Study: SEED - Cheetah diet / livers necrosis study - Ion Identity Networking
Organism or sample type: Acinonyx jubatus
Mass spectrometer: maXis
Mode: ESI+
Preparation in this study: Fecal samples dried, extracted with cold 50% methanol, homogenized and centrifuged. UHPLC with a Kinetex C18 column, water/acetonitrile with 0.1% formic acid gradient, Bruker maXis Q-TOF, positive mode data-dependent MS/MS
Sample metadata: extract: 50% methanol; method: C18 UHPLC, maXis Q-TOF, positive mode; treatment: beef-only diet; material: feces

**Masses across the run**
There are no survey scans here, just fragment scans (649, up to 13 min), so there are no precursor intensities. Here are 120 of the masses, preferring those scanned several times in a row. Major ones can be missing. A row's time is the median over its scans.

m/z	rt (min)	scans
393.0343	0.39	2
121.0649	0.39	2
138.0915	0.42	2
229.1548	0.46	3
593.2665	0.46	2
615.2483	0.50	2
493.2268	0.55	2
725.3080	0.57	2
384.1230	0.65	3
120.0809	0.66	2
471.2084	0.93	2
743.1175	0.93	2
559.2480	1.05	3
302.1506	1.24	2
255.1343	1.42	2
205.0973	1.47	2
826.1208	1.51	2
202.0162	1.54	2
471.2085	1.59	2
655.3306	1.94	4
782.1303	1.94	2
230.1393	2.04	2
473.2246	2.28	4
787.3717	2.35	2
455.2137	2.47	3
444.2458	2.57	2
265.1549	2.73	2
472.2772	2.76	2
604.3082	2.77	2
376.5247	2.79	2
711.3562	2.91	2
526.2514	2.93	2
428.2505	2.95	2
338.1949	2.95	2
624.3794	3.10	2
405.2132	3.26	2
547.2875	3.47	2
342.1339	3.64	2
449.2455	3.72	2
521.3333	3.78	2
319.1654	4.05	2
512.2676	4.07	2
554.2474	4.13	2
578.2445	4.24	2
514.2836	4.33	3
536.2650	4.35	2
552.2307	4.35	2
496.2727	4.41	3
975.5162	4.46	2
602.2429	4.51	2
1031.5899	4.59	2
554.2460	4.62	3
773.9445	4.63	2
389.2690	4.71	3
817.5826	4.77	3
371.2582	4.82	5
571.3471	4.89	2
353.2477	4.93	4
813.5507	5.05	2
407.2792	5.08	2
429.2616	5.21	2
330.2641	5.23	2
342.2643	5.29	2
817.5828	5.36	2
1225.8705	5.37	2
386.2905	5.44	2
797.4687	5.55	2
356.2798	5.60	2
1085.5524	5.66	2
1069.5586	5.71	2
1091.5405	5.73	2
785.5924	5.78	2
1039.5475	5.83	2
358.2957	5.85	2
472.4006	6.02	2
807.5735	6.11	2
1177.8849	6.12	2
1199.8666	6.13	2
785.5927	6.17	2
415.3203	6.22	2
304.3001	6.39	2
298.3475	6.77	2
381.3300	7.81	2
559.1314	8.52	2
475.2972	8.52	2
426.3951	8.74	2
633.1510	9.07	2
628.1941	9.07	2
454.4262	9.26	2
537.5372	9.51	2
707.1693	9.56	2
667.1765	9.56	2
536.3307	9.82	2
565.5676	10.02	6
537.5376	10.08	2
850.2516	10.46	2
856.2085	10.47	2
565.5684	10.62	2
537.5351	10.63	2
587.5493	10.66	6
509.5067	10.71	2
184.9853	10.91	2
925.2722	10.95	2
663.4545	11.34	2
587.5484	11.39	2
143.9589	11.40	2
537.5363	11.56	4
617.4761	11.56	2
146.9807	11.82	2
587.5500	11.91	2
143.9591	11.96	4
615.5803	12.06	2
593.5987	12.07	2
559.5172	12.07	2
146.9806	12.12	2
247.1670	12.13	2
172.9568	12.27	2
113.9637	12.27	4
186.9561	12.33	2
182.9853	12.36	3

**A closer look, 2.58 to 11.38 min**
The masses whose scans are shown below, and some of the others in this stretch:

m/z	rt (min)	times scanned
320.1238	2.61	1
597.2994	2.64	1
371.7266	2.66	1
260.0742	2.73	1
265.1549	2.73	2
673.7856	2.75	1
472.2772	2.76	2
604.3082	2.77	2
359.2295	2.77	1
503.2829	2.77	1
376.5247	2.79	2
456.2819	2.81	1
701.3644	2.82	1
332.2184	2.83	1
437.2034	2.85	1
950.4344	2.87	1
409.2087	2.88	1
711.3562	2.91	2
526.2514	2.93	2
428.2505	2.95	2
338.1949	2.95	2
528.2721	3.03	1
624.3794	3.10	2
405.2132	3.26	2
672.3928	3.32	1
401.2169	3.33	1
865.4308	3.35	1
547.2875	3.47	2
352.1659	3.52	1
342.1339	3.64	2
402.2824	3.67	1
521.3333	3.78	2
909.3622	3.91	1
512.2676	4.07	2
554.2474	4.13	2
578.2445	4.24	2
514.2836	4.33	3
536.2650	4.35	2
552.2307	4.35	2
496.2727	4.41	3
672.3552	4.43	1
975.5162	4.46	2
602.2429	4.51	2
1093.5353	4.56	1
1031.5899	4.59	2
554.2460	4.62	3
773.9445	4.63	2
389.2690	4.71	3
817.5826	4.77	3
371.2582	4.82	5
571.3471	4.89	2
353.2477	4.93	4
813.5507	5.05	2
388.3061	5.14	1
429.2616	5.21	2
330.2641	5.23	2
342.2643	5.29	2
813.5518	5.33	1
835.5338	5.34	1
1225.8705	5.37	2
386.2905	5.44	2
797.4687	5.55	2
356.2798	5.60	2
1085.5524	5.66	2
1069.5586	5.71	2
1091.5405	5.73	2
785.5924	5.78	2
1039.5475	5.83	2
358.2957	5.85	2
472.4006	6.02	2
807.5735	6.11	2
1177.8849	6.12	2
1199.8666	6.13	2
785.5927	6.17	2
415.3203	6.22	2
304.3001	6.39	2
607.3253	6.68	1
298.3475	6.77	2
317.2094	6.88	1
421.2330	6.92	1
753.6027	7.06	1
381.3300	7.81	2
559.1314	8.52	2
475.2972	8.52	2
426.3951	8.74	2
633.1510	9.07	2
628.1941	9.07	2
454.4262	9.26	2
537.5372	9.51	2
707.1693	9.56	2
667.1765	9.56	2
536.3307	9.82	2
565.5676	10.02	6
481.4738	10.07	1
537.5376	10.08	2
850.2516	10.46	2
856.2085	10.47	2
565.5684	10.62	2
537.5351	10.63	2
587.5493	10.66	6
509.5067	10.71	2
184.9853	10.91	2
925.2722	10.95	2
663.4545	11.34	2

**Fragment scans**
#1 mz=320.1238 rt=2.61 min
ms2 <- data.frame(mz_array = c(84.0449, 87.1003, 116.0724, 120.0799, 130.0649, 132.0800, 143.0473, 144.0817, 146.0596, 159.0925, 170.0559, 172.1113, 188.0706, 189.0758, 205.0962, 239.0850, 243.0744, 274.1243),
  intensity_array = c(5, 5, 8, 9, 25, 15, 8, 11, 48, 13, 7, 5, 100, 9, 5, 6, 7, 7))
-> [M+H]+ of C15H17N3O5; a weak lead is aspartyltryptophan, NC(CC(=O)O)C(=O)NC(Cc1c[nH]c2ccccc12)C(=O)O or something close to it. Likely class: Carboxylic acids and derivatives.

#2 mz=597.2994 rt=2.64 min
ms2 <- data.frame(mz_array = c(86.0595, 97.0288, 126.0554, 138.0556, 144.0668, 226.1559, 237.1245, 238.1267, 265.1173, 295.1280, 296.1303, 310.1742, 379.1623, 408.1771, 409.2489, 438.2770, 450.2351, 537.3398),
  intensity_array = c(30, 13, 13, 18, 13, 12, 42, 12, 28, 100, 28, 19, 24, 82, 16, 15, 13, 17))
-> Fragments with one fitting formula: 138.0556 C7H8NO2+, 126.0554 C6H8NO2+, 97.0288 C5H5O2+, 86.0595 C4H8NO+. No confident formula. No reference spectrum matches.

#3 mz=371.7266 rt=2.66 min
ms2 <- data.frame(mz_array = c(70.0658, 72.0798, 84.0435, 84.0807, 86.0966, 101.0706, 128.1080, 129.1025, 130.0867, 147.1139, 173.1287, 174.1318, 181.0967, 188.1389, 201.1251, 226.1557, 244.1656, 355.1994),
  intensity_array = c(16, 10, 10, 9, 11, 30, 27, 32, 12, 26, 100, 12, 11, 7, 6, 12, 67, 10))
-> Fragments with one fitting formula: 130.0867 C6H12NO2+, 129.1025 C6H13N2O+, 101.0706 C4H9N2O+, 86.0966 C5H12N+, 70.0658 C4H8N+. Possible markers: 70.0658 (proline immonium). No confident formula. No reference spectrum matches.

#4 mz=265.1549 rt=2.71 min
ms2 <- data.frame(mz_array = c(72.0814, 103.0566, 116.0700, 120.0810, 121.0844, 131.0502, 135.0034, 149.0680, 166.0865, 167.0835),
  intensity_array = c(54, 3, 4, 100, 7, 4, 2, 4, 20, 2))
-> Likely formula C14H20N2O3 ([M+H]+, ion C14H21N2O3+).
Candidates for C14H20N2O3 [M+H]+, with the chance of each:
  Valylphenylalanine, CC(C)C(N)C(=O)NC(Cc1ccccc1)C(=O)O (0.10)
  not listed (0.90)

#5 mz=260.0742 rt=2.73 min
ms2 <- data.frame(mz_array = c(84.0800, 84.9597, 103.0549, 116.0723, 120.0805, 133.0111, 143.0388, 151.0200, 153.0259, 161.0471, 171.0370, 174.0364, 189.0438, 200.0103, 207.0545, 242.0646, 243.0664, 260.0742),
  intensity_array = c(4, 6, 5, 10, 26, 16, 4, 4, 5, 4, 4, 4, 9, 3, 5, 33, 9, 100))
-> Mass differences fit H2O to 242.0646. Fragments with one fitting formula: 120.0805 C8H10N+, 103.0549 C8H7+. Possible markers: 120.0805 (phenylalanine immonium). Formula candidates: C14H14NO2S+ 0.64; C8H15NNaO7+ 0.16. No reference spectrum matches.

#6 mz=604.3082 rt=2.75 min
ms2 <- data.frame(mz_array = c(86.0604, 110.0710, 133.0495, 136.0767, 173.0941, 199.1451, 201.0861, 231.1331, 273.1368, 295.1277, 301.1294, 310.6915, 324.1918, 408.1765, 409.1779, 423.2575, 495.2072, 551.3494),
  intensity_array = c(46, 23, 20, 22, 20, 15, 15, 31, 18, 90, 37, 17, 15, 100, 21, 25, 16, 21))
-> Fragments with one fitting formula: 110.0710 C5H8N3+, 86.0604 C4H8NO+. Possible markers: 110.0710 (histidine immonium). No confident formula. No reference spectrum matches.

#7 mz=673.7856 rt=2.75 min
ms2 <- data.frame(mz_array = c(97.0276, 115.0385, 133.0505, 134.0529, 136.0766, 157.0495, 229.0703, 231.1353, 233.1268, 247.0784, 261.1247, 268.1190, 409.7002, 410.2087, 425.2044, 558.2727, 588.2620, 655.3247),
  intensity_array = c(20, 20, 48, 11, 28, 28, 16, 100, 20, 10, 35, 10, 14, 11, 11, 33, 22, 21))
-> Fragments with one fitting formula: 136.0766 C8H10NO+, 115.0385 C5H7O3+. Possible markers: 136.0766 (tyrosine immonium). No confident formula. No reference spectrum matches.

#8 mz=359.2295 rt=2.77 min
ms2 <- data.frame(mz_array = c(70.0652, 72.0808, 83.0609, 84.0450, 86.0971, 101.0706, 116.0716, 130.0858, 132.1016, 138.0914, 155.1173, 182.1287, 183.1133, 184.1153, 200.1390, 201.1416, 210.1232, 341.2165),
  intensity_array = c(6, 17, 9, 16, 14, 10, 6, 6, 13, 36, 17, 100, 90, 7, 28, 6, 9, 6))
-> [M+H]+ of C16H30N4O5; a weak lead is Gln-Val-Leu, CC(C)CC(NC(=O)C(NC(=O)C(N)CCC(N)=O)C(C)C)C(=O)O or something close to it.
Candidates for C16H30N4O5 [M+H]+, with the chance of each:
  Gln-Val-Leu, CC(C)CC(NC(=O)C(NC(=O)C(N)CCC(N)=O)C(C)C)C(=O)O (0.37)
  Gln-Val-Ile, CCC(C)C(NC(=O)C(NC(=O)C(N)CCC(N)=O)C(C)C)C(=O)O (0.11)
  not listed (0.52)

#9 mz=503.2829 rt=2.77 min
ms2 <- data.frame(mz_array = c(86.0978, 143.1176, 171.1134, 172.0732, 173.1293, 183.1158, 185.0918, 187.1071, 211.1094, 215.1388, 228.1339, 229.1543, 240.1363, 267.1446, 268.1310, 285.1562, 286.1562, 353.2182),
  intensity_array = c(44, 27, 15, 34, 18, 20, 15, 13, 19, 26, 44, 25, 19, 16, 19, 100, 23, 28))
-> Ion formula probably C21H39N6O8+. This ion alone may not settle the call.

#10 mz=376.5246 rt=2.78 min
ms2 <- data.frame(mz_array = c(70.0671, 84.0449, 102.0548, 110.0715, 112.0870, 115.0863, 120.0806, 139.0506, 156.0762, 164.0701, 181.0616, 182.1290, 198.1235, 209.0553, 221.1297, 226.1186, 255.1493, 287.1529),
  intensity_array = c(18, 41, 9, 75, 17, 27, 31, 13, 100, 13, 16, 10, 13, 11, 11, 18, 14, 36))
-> Fragments with one fitting formula: 120.0806 C8H10N+, 115.0863 C5H11N2O+, 112.0870 C5H10N3+, 110.0715 C5H8N3+, 84.0449 C4H6NO+. Possible markers: 120.0806 (phenylalanine immonium), 110.0715 (histidine immonium), 84.0449 (glutamate or glutamine fragment). No confident formula. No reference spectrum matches.

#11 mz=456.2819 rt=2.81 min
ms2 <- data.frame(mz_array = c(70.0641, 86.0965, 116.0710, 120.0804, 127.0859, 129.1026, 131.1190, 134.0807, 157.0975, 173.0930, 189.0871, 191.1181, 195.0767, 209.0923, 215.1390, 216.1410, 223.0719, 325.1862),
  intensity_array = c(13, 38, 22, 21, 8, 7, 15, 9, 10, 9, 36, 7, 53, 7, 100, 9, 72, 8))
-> Ion formula probably C21H38N5O6+.

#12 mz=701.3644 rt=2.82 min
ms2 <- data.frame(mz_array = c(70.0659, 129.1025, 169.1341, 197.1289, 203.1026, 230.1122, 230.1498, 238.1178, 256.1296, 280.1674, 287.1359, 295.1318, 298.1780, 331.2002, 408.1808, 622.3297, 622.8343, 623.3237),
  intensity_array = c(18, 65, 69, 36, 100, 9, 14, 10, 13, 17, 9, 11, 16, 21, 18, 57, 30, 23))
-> Fragments with one fitting formula: 169.1341 C9H17N2O+, 129.1025 C6H13N2O+, 70.0659 C4H8N+. Possible markers: 70.0659 (proline immonium). No confident formula. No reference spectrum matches.

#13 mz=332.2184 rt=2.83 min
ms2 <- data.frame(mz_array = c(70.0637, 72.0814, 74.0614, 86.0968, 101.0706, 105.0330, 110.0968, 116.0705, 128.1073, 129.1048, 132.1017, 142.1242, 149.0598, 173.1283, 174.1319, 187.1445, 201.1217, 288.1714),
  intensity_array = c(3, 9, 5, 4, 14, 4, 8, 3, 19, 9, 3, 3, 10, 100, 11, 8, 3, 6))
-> Likely formula C15H29N3O5 ([M+H]+, ion C15H30N3O5+).
Candidates for C15H29N3O5 [M+H]+, with the chance of each:
  Thr-Val-Ile, CCC(C)C(NC(=O)C(NC(=O)C(N)C(C)O)C(C)C)C(=O)O (0.19)
  Thr-Val-Leu, CC(C)CC(NC(=O)C(NC(=O)C(N)C(C)O)C(C)C)C(=O)O (0.17)
  not listed (0.64)

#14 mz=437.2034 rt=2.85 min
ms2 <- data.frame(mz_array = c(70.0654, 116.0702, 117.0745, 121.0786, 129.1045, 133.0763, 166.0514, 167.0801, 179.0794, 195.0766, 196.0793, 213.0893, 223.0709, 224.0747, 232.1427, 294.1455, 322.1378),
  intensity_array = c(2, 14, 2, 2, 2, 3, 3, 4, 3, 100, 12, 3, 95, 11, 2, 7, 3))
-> Ion formula probably C20H29N4O7+.

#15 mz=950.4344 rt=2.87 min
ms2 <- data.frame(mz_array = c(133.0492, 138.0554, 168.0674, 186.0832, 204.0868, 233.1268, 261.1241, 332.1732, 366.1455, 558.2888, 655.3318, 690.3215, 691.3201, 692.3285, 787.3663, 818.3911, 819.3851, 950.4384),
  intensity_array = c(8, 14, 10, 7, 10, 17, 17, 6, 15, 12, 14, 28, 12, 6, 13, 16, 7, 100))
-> Mass differences fit C5H8O4 to 818.3911. Fragments with one fitting formula: 138.0554 C7H8NO2+. No confident formula. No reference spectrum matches.

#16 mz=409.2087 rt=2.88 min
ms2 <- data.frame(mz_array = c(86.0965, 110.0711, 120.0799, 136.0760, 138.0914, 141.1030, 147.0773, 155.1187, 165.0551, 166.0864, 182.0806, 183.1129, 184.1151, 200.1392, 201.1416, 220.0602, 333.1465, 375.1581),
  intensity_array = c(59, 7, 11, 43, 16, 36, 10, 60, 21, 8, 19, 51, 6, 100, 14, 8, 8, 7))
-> [M+H]+ of C19H28N4O6; a weak lead is Asn-Leu-Tyr, CC(C)CC(NC(=O)C(N)CC(N)=O)C(=O)NC(Cc1ccc(O)cc1)C(=O)O or something close to it. Likely class: Polypeptides.
Candidates for C19H28N4O6 [M+H]+, with the chance of each:
  Asn-Leu-Tyr, CC(C)CC(NC(=O)C(N)CC(N)=O)C(=O)NC(Cc1ccc(O)cc1)C(=O)O (0.42)
  Asn-Ile-Tyr, CCC(C)C(NC(=O)C(N)CC(N)=O)C(=O)NC(Cc1ccc(O)cc1)C(=O)O (0.10)
  not listed (0.48)

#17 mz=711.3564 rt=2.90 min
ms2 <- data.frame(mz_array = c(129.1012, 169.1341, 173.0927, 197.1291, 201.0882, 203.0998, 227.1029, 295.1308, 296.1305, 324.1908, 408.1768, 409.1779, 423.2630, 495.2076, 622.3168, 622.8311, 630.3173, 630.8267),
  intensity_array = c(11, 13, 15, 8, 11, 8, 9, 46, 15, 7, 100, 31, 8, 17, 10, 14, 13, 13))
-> Fragments with one fitting formula: 173.0927 C7H13N2O3+, 169.1341 C9H17N2O+. No confident formula. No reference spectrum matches.

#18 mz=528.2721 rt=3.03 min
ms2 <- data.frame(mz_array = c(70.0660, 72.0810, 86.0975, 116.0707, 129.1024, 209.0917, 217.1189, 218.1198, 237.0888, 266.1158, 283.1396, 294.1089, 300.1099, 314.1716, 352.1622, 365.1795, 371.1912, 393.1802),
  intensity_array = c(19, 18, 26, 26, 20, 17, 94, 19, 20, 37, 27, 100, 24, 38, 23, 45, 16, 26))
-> Fragments with one fitting formula: 129.1024 C6H13N2O+, 116.0707 C5H10NO2+, 72.0810 C4H10N+. No confident formula. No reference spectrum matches.

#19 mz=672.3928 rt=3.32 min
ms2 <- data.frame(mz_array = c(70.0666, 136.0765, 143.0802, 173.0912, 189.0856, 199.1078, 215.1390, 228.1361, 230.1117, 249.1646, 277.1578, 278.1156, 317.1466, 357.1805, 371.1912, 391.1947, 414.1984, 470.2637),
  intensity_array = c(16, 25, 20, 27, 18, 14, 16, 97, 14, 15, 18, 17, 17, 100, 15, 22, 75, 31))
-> Fragments with one fitting formula: 136.0765 C8H10NO+. Possible markers: 136.0765 (tyrosine immonium). No confident formula. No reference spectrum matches.

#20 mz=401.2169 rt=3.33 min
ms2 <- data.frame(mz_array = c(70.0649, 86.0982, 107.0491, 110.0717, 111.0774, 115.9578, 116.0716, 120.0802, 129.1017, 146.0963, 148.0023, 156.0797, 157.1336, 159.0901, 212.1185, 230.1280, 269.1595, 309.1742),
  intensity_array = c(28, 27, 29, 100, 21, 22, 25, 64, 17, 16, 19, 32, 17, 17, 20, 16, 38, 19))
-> Fragments with one fitting formula: 157.1336 C8H17N2O+, 146.0963 C10H12N+, 110.0717 C5H8N3+, 107.0491 C7H7O+, 70.0649 C4H8N+. Possible markers: 110.0717 (histidine immonium), 70.0649 (proline immonium). No confident formula. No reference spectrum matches.

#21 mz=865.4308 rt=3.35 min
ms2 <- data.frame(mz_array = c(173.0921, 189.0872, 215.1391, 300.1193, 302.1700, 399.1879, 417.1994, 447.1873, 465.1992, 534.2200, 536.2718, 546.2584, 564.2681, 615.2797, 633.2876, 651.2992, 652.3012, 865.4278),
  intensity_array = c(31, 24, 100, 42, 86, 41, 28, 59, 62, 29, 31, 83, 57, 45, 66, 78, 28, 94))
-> Ion formula probably C39H61N8O14+.

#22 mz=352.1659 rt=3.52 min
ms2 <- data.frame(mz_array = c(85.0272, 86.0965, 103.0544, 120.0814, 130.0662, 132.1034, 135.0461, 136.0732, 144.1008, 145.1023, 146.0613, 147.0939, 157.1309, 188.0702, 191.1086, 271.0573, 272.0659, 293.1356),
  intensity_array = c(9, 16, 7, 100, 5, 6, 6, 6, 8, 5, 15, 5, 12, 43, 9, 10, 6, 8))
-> Likely Trp-Phe, NC(Cc1c[nH]c2ccccc12)C(=O)NC(Cc1ccccc1)C(=O)O or a close isomer (C20H21N3O3, [M+H]+). Likely class: Carboxylic acids and derivatives. A better scan would help confirm this.

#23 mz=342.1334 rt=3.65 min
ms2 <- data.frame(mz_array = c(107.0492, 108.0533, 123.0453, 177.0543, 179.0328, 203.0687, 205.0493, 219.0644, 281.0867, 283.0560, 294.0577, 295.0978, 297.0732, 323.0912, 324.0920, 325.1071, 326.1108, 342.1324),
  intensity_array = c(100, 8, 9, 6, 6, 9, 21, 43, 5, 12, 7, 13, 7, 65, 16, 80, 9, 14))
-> Mass differences fit NH3 to 325.1071. Fragments with one fitting formula: 107.0492 C7H7O+. No confident formula. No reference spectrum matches.

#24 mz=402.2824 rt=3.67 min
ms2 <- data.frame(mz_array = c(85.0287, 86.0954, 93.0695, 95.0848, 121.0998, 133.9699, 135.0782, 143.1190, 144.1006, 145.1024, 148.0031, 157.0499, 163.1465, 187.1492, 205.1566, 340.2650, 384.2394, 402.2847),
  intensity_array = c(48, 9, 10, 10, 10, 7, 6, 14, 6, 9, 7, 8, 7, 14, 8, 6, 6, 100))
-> Fragments with one fitting formula: 157.0499 C7H9O4+, 93.0695 C7H9+, 85.0287 C4H5O2+. No confident formula. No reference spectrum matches.

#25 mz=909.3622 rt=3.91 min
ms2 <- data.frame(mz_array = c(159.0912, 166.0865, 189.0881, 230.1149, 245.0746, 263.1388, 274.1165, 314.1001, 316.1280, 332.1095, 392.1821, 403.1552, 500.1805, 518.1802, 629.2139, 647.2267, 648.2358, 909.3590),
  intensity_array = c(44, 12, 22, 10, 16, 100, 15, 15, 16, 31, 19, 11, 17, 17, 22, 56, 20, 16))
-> Fragments with one fitting formula: 159.0912 C10H11N2+. Possible markers: 159.0912 (tryptophan immonium). No confident formula. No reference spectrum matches.

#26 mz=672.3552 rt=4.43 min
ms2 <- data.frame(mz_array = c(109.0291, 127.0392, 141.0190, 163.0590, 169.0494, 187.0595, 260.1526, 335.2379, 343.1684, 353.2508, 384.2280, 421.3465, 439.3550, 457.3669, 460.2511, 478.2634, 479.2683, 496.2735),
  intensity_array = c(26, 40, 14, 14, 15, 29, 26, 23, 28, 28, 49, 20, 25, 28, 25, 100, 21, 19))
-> Fragments with one fitting formula: 141.0190 C6H5O4+, 127.0392 C6H7O3+, 109.0291 C6H5O2+. No confident formula. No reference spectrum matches.

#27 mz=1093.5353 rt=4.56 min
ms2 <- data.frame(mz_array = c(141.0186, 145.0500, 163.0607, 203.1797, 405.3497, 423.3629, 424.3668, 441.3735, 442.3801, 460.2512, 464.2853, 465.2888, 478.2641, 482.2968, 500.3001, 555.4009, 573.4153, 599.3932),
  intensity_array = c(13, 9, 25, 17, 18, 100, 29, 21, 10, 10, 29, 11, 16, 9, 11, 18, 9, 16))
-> Fragments with one fitting formula: 145.0500 C6H9O4+, 141.0186 C6H5O4+. No confident formula. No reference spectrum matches.

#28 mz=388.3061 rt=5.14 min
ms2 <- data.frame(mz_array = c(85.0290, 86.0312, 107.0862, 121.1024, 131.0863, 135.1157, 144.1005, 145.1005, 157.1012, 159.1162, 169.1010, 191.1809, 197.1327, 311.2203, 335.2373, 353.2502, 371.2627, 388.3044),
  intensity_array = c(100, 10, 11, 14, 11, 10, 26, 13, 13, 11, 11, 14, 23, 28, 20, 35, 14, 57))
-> The ion is C21H42NO5+. A better scan would help confirm this.

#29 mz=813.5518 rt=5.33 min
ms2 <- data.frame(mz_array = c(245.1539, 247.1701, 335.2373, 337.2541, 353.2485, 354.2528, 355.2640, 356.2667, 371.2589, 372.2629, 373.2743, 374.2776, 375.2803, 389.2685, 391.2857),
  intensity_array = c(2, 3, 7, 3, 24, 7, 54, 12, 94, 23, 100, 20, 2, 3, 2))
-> Likely 3-Dehydrocholic acid, CC(CCC(=O)O)C1CCC2C3C(O)CC4CC(=O)CCC4(C)C3CC(O)C12C or a close isomer (C24H38O5, [2M+H]+). This ion alone may not settle the call.

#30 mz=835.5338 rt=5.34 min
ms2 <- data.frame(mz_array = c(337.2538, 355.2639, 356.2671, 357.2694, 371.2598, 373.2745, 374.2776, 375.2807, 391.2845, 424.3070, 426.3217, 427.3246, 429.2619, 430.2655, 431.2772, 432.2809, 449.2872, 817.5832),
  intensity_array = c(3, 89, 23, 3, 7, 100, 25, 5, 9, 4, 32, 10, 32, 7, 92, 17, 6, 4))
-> Comes out with scan 29, and together they fit one molecule, C24H38O5, as [2M+H]+ there and [2M+Na]+ here. The ion is then C48H76NaO10+.

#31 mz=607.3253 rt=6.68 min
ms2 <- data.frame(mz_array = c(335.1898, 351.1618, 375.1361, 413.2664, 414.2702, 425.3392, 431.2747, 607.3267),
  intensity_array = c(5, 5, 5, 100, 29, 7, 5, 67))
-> Ion formula probably C34H48NaO8+.

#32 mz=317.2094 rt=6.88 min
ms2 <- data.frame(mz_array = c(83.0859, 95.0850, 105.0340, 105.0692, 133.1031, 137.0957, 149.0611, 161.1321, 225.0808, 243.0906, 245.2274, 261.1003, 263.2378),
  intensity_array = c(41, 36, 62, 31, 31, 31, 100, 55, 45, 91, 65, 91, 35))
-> Ion formula probably C18H30NaO3+. This ion alone may not settle the call.

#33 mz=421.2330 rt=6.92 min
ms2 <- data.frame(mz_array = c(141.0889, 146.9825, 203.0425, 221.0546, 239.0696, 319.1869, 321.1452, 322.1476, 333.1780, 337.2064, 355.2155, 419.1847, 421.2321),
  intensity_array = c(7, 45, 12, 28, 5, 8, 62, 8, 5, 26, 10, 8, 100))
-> [M+Na]+ of C18H39O7P: Tri(butoxyethyl)phosphate, CCCCOCCOP(=O)(OCCOCCCC)OCCOCCCC, or an isomer much like it.
Candidates for C18H39O7P [M+Na]+, with the chance of each:
  Tri(butoxyethyl)phosphate, CCCCOCCOP(=O)(OCCOCCCC)OCCOCCCC (0.51)
  not listed (0.49)

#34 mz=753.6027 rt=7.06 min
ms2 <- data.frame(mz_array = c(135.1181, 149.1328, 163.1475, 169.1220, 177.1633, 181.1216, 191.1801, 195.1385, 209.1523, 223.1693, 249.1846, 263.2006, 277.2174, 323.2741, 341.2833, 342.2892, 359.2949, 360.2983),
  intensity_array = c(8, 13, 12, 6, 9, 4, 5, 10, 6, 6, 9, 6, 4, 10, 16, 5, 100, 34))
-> The ion is C48H81O6+.

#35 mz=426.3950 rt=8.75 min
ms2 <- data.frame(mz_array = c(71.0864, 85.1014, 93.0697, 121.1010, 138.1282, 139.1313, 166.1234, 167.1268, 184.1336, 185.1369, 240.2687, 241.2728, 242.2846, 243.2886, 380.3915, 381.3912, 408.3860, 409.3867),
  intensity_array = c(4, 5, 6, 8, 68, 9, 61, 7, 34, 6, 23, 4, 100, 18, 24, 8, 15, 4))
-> Likely formula C26H51NO3 ([M+H]+, ion C26H52NO3+).
Candidates for C26H51NO3 [M+H]+, with the chance of each:
  CCCCCCCCCCCCCCCCNC(=O)CCCCCCCCC(=O)O (in silico) (0.18)
  not listed (0.82)

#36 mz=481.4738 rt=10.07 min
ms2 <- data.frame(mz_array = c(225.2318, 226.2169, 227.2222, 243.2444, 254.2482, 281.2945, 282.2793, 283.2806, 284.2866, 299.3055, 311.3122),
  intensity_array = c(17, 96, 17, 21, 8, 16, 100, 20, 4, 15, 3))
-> Likely formula C30H60N2O2 ([M+H]+, ion C30H61N2O2+).
Candidates for C30H60N2O2 [M+H]+, with the chance of each:
  CCCCCCCCCCCCCCCC(=O)NCCNC(=O)CCCCCCCCCCC (in silico) (0.18)
  not listed (0.82)

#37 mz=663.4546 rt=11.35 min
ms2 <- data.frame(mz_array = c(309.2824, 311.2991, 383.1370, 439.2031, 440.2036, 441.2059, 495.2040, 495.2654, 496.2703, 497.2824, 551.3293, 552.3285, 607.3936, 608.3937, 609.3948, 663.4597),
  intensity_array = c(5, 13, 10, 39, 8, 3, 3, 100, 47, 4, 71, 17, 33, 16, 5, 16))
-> [M+H]+, C42H63O4P, CC(C)(C)c1ccc(OP(=O)(Oc2ccc(C(C)(C)C)cc2C(C)(C)C)Oc2ccc(C(C)(C)C)cc2C(C)(C)C)c(C(C)(C)C)c1, Tris(2,4-di-tert-butylphenyl)phosphate [level 2]

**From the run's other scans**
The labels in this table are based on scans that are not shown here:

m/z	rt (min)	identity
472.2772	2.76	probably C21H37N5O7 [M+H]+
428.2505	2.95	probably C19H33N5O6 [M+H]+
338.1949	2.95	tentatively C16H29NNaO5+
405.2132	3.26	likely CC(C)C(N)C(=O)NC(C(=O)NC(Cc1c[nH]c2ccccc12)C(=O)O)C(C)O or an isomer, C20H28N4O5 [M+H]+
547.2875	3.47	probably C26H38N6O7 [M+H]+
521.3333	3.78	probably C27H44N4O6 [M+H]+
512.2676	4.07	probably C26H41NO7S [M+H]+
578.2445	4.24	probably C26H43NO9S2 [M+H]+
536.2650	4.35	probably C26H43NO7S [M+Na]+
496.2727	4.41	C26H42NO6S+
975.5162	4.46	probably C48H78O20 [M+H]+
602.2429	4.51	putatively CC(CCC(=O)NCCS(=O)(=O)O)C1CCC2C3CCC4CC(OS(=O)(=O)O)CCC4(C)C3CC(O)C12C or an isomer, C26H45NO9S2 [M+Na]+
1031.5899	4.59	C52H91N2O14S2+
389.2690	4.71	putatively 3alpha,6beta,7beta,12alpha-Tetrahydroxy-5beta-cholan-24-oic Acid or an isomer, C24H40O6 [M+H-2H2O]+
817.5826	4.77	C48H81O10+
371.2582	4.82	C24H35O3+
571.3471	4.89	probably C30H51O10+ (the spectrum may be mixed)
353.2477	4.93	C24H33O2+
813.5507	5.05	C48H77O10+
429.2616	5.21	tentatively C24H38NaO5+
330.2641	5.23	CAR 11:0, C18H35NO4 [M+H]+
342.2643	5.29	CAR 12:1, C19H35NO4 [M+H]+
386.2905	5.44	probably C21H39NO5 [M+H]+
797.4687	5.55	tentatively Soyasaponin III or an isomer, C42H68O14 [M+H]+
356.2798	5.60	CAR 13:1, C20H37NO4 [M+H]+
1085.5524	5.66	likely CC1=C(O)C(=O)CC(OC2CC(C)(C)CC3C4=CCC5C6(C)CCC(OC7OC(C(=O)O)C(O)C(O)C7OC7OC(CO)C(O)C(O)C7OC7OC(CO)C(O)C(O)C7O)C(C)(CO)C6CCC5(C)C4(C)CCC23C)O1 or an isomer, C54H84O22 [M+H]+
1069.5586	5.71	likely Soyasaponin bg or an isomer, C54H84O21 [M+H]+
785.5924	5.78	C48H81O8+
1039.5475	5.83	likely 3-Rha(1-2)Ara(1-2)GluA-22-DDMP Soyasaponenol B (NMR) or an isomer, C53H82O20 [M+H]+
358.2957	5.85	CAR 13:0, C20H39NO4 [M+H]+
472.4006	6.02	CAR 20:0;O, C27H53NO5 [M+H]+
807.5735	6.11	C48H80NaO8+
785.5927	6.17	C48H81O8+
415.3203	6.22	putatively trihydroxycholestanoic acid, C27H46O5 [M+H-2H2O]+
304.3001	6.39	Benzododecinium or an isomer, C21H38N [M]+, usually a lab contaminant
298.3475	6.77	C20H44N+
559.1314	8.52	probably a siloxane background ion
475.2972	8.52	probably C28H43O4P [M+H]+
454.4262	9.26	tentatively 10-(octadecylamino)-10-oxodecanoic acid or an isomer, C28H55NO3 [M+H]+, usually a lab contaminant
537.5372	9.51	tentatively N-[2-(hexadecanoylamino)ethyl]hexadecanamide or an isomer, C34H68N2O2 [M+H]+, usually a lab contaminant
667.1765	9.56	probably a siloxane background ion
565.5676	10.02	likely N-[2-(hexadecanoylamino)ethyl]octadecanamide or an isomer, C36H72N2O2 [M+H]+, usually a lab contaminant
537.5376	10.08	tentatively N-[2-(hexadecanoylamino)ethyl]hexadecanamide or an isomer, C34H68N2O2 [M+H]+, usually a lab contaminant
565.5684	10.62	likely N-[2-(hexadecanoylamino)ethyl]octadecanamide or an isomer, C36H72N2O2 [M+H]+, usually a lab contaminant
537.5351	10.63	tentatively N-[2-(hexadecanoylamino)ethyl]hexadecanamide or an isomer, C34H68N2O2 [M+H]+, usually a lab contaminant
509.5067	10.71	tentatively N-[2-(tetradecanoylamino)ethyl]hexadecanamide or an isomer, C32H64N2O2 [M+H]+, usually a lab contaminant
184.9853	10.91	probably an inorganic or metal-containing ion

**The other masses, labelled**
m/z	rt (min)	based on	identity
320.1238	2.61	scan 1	tentatively aspartyltryptophan or an isomer, C15H17N3O5 [M+H]+
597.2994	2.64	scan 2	not assigned
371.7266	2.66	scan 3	not assigned
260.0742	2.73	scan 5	not assigned
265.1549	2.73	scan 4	probably C14H20N2O3 [M+H]+
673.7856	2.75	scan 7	not assigned
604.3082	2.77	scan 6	not assigned
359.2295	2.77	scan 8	tentatively Gln-Val-Leu or an isomer, C16H30N4O5 [M+H]+
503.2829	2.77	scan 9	tentatively C21H39N6O8+
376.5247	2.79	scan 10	not assigned
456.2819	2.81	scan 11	tentatively C21H38N5O6+
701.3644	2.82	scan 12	not assigned
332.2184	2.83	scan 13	probably C15H29N3O5 [M+H]+
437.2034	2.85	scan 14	tentatively C20H29N4O7+
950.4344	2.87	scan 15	not assigned
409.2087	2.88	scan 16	tentatively Asn-Leu-Tyr or an isomer, C19H28N4O6 [M+H]+
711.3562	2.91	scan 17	not assigned
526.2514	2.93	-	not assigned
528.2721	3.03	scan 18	not assigned
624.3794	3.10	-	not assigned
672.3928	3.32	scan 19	not assigned
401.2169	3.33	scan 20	not assigned
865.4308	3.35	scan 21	tentatively C39H61N8O14+
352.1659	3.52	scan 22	likely Trp-Phe or an isomer, C20H21N3O3 [M+H]+
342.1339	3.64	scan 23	not assigned
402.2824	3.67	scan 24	not assigned
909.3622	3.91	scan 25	not assigned
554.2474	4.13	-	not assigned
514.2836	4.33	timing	probably [M+H]+ of the molecule that gives 536.2650 (C26H43NO7S)
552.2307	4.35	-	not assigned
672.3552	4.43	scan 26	not assigned
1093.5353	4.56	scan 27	not assigned
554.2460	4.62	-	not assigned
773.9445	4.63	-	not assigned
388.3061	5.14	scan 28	probably C21H42NO5+
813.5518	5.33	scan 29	likely 3-Dehydrocholic acid or an isomer, C24H38O5 [2M+H]+
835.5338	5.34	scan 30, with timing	probably [2M+Na]+ of the molecule that gives 813.5518 (likely 3-Dehydrocholic acid or an isomer)
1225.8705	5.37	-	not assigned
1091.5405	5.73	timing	probably [M+Na]+ of the molecule that gives 1069.5586 (likely Soyasaponin bg or an isomer)
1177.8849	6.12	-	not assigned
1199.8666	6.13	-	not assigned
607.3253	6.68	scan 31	tentatively C34H48NaO8+
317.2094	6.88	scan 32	tentatively C18H30NaO3+
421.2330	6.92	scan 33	Tri(butoxyethyl)phosphate or an isomer, C18H39O7P [M+Na]+, usually a lab contaminant
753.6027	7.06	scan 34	C48H81O6+
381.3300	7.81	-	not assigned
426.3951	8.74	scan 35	probably C26H51NO3 [M+H]+
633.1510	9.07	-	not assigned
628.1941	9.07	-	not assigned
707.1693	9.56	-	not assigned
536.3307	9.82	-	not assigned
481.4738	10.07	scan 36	probably C30H60N2O2 [M+H]+
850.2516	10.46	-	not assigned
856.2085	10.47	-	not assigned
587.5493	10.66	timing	probably [M+Na]+ of the molecule that gives 565.5684 (likely N-[2-(hexadecanoylamino)ethyl]octadecanamide or an isomer), usually a lab contaminant
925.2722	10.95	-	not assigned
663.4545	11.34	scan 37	putatively Tris(2,4-di-tert-butylphenyl)phosphate, C42H63O4P [M+H]+, usually a lab contaminant

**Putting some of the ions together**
- At 4.35 min, 2 masses probably come from one molecule, C26H43NO7S: 536.2650 [M+Na]+ and 514.2836 [M+H]+.
- At 5.33 min, 2 masses probably come from one molecule, likely 3-Dehydrocholic acid or an isomer (C24H38O5): 813.5518 [2M+H]+ and 835.5338 [2M+Na]+.
- At 5.71 min, 2 masses probably come from one molecule, likely Soyasaponin bg or an isomer (C54H84O21): 1069.5586 [M+H]+ and 1091.5405 [M+Na]+.
- At 10.62 min, 2 masses probably come from one molecule, likely N-[2-(hexadecanoylamino)ethyl]octadecanamide or an isomer (C36H72N2O2), usually a lab contaminant: 565.5684 [M+H]+ and 587.5493 [M+Na]+.